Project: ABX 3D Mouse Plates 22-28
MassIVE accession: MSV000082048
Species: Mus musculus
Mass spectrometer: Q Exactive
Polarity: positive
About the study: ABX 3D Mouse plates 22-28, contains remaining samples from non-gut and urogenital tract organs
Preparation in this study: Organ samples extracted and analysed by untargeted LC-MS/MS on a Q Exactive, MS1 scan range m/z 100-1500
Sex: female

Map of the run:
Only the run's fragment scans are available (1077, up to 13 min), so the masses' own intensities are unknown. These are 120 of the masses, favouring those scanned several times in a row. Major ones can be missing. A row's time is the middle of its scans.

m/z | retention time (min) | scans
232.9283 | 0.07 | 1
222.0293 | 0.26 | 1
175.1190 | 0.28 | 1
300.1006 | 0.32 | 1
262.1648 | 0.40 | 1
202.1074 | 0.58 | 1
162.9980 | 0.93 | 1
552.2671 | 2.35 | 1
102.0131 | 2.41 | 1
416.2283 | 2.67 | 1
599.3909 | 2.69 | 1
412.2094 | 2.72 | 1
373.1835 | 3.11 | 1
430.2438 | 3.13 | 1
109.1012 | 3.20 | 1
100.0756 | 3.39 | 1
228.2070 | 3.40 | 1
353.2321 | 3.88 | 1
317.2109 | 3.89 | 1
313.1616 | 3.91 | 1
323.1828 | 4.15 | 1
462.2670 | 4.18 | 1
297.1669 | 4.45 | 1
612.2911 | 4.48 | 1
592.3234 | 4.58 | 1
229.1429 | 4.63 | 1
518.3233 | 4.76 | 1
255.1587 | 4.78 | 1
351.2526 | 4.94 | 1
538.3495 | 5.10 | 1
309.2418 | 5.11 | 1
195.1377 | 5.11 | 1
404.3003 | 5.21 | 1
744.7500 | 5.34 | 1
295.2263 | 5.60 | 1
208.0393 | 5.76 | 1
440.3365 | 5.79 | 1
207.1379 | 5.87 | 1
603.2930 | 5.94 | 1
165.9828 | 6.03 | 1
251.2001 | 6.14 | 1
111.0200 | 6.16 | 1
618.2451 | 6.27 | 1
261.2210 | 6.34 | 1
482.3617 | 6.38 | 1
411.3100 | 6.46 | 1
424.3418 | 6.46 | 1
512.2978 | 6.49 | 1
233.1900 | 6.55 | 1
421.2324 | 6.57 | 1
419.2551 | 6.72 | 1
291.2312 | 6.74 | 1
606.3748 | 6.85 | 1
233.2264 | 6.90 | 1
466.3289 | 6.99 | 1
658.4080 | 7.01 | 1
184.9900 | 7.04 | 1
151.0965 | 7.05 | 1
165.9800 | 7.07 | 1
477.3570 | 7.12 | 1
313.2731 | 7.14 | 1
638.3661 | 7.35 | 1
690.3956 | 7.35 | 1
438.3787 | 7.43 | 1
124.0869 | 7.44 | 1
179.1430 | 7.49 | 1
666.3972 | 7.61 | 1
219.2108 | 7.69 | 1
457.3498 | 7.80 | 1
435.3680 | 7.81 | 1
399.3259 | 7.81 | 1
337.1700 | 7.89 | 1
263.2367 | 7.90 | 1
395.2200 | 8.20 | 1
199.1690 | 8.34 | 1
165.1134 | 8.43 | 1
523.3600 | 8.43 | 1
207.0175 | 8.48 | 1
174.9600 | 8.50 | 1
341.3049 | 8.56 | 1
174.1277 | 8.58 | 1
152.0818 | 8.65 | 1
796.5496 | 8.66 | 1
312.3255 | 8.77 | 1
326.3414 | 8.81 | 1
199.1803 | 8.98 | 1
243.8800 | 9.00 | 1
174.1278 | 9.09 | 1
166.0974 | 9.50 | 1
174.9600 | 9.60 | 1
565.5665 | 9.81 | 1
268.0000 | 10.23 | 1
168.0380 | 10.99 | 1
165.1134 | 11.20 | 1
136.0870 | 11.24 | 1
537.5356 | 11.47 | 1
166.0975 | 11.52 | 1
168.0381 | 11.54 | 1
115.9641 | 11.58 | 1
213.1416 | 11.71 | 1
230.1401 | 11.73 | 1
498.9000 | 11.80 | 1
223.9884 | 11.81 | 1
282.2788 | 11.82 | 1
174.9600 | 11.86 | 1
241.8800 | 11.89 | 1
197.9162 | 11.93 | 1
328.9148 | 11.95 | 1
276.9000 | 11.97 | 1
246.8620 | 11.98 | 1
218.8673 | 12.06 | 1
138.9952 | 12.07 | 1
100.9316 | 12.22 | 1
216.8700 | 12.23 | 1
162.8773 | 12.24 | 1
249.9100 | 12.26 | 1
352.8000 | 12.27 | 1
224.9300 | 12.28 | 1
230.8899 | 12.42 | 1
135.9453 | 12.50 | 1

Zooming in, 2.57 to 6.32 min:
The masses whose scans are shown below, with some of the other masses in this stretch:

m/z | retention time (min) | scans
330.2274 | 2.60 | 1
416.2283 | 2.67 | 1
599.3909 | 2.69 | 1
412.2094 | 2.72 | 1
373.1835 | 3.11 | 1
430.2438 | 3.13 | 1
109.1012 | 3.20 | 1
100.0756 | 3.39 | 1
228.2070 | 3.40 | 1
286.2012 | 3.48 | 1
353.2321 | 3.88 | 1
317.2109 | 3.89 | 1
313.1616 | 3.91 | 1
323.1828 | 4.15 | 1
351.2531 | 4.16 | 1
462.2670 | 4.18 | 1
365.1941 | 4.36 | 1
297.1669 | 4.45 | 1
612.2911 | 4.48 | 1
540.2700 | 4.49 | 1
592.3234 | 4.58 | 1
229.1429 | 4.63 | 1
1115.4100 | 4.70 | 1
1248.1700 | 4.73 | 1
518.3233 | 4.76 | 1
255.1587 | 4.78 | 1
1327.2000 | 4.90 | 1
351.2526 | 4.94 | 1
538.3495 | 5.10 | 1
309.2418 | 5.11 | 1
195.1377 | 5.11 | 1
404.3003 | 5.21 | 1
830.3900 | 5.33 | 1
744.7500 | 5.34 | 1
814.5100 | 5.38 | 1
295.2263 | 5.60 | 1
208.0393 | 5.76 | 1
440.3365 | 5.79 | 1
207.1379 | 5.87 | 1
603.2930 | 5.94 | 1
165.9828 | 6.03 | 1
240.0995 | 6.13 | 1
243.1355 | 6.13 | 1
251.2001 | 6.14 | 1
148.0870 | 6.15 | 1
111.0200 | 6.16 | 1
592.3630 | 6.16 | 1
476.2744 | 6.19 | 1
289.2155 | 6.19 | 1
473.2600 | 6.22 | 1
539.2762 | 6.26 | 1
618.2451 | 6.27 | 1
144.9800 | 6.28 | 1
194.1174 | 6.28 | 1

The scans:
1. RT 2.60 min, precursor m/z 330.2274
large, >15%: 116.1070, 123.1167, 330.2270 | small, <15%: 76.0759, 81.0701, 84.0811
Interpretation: Ion C17H32NO5+, likely [M+H]+ of C17H31NO5; structure open.
Candidates for C17H31NO5 [M+H]+, with the chance of each: COCCN1C(C)(C)CC(OC(=O)CCCC(=O)O)CC1(C)C (in silico), p=9% | COCCN1C(C)(C)CC(OC(=O)CCC(=O)OC)CC1(C)C (in silico), p=6% | something else, p=85%

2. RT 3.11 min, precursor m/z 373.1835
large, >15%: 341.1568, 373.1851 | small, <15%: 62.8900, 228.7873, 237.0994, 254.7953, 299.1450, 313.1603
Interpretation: Mass differences fit CH4O to 341.1568. Ion formula probably C16H30NaO8+. This scan alone may not settle the call.

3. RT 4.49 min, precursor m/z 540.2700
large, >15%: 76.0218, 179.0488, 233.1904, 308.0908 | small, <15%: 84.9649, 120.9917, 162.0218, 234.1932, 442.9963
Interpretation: Ion formula probably C26H42N3O7S+.

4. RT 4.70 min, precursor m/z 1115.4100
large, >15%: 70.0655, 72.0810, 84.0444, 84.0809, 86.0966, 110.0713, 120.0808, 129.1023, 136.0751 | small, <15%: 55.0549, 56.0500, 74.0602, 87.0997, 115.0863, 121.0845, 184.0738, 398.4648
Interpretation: Fragments with one fitting formula: 120.0808 C8H10N+, 86.0966 C5H12N+, 84.0809 C5H10N+, 84.0444 C4H6NO+, 70.0655 C4H8N+.

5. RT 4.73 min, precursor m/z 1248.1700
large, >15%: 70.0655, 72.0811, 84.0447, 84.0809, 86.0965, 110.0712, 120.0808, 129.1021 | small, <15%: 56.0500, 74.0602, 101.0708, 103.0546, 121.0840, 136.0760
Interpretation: Fragments with one fitting formula: 120.0808 C8H10N+, 86.0965 C5H12N+, 84.0809 C5H10N+, 84.0447 C4H6NO+, 70.0655 C4H8N+.

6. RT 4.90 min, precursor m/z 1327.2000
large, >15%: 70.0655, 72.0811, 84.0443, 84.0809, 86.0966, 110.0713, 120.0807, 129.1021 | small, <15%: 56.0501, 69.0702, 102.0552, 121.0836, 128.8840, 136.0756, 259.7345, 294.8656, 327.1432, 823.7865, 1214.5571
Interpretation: Fragments with one fitting formula: 120.0807 C8H10N+, 86.0966 C5H12N+, 84.0809 C5H10N+, 72.0811 C4H10N+, 70.0655 C4H8N+.

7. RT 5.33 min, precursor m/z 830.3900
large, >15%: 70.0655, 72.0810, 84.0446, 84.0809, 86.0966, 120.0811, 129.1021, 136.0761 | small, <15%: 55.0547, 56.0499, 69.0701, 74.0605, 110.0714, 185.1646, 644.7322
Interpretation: Fragments with one fitting formula: 129.1021 C6H13N2O+, 86.0966 C5H12N+, 84.0809 C5H10N+, 72.0810 C4H10N+, 70.0655 C4H8N+.

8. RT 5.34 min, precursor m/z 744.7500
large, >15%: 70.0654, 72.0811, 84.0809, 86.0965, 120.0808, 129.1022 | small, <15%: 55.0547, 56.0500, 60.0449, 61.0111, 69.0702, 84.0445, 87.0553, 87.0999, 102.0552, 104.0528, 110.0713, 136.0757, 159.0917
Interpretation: Fragments with one fitting formula: 129.1022 C6H13N2O+, 86.0965 C5H12N+, 84.0809 C5H10N+, 72.0811 C4H10N+, 70.0654 C4H8N+.

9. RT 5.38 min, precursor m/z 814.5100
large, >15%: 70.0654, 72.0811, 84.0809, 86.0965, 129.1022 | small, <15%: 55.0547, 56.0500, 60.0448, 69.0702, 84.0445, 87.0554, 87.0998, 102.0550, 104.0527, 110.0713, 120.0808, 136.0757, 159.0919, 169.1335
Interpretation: Fragments with one fitting formula: 129.1022 C6H13N2O+, 86.0965 C5H12N+, 84.0809 C5H10N+, 72.0811 C4H10N+, 70.0654 C4H8N+.

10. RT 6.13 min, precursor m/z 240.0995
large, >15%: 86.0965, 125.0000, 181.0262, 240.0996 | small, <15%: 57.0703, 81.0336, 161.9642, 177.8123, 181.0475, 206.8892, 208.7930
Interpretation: Mass differences fit C3H9N to 181.0262. Tentatively C[N+](C)(C)CCOP(=O)(O)OCCC=O or a related isomer (C8H19NO5P, [M]+). Likely class: Organic phosphoric acids and derivatives.

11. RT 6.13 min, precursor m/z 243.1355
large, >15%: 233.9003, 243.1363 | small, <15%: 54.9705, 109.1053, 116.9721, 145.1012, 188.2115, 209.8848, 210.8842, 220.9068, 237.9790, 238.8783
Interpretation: Composition C14H20NaO2+; not identified further. This ion alone may not settle the call.

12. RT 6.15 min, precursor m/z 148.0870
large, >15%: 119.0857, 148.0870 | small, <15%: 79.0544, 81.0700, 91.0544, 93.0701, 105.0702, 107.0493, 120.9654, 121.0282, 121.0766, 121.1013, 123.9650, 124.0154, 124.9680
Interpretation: Mass differences fit HCN to 121.0766. Composition C8H10N3+; not identified further. This scan alone may not settle the call.

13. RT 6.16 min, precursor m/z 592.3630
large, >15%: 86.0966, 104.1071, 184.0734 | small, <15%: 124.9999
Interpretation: Ion formula probably C29H55NO9P+.

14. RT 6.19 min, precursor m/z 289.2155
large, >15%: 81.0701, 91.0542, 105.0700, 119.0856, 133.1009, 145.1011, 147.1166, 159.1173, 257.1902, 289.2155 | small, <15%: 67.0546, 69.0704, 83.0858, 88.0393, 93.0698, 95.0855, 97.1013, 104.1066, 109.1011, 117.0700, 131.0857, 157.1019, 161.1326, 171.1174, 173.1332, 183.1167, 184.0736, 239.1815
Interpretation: Mass differences fit CH4O to 257.1902. Fragments with one fitting formula: 147.1166 C11H15+, 145.1011 C11H13+, 133.1009 C10H13+, 119.0856 C9H11+, 105.0700 C8H9+.

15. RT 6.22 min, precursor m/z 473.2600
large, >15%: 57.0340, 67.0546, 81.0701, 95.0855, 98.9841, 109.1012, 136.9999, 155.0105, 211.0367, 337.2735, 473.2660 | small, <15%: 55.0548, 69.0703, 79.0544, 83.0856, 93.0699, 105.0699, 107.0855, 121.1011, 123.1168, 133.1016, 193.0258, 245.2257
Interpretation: Fragments with one fitting formula: 109.1012 C8H13+, 95.0855 C7H11+, 81.0701 C6H9+, 67.0546 C5H7+, 57.0340 C3H5O+.

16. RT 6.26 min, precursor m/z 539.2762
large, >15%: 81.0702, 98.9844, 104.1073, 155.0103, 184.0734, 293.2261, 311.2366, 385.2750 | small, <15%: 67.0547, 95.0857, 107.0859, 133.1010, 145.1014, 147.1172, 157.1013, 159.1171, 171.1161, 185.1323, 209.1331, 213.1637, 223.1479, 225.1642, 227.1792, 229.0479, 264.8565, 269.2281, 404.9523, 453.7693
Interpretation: Ion formula probably C28H44O8P+. This ion alone may not settle the call.

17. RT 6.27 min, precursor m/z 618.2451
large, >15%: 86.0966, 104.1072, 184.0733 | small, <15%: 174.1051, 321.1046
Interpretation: Fragments with one fitting formula: 104.1072 C5H14NO+, 86.0966 C5H12N+.

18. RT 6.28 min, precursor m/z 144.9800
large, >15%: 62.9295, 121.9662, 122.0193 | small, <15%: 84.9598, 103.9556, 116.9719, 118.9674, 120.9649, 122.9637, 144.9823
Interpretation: Reads as inorganic or metal-containing ion.

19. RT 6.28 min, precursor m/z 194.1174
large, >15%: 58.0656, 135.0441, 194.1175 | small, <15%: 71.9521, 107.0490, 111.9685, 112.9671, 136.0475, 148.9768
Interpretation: Mass differences fit C3H9N to 135.0441. [M]+ of C11H16NO2; best candidate, uncertain: (4-carboxyphenyl)methyl-trimethylazanium, C[N+](C)(C)Cc1ccc(C(=O)O)cc1.
Candidates for C11H16NO2 [M]+, with the chance of each: (4-carboxyphenyl)methyl-trimethylazanium, C[N+](C)(C)Cc1ccc(C(=O)O)cc1, p=52% | something else, p=48%

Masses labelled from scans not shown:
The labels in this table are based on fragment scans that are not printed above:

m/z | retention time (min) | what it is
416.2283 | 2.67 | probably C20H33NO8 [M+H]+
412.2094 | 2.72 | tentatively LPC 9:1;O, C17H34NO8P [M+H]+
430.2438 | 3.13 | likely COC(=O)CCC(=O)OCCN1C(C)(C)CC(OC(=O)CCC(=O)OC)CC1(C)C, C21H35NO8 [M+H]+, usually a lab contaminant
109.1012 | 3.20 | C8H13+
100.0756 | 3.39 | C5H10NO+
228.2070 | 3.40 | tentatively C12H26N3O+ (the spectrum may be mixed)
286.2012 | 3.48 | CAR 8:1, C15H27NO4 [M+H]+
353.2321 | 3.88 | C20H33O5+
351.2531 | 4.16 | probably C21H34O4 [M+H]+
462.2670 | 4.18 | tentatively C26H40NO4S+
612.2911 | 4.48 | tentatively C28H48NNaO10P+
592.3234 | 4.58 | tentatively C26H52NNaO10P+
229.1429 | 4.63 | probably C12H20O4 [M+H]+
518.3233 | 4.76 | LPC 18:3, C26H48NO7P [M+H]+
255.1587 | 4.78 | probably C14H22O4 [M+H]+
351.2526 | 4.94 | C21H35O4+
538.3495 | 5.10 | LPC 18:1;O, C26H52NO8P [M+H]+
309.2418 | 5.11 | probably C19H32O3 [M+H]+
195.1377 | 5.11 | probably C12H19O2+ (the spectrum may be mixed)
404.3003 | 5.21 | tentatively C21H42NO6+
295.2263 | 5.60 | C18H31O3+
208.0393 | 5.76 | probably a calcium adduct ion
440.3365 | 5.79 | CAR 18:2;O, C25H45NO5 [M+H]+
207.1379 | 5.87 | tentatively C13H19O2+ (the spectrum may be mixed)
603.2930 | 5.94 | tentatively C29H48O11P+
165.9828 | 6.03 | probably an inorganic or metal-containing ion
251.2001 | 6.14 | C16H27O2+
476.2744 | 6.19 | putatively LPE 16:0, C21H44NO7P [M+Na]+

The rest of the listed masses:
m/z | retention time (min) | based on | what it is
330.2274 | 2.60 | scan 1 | probably C17H31NO5 [M+H]+
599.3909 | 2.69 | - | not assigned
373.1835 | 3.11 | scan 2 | tentatively C16H30NaO8+
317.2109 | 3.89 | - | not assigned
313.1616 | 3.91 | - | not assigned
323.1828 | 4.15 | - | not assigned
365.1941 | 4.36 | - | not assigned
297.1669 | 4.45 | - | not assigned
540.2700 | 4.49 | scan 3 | tentatively C26H42N3O7S+
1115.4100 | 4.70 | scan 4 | not assigned
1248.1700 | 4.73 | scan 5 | not assigned
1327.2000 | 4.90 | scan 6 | not assigned
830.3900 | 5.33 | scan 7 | not assigned
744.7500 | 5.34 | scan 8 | not assigned
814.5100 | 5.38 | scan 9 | not assigned
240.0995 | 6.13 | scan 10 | tentatively C[N+](C)(C)CCOP(=O)(O)OCCC=O or an isomer, C8H19NO5P [M]+
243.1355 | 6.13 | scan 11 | probably C14H20NaO2+
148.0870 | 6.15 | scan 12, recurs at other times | probably C8H10N3+ (perhaps background, or a peak's tail)
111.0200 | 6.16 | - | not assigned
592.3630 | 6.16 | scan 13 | tentatively C29H55NO9P+
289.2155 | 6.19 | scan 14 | not assigned
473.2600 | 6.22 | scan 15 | not assigned
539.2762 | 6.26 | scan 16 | tentatively C28H44O8P+
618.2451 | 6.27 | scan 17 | not assigned
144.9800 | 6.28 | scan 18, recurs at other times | probably an inorganic or metal-containing ion (perhaps background, or a peak's tail)
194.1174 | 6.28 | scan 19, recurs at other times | tentatively (4-carboxyphenyl)methyl-trimethylazanium, C11H16NO2 [M]+, usually a lab contaminant (perhaps background, or a peak's tail)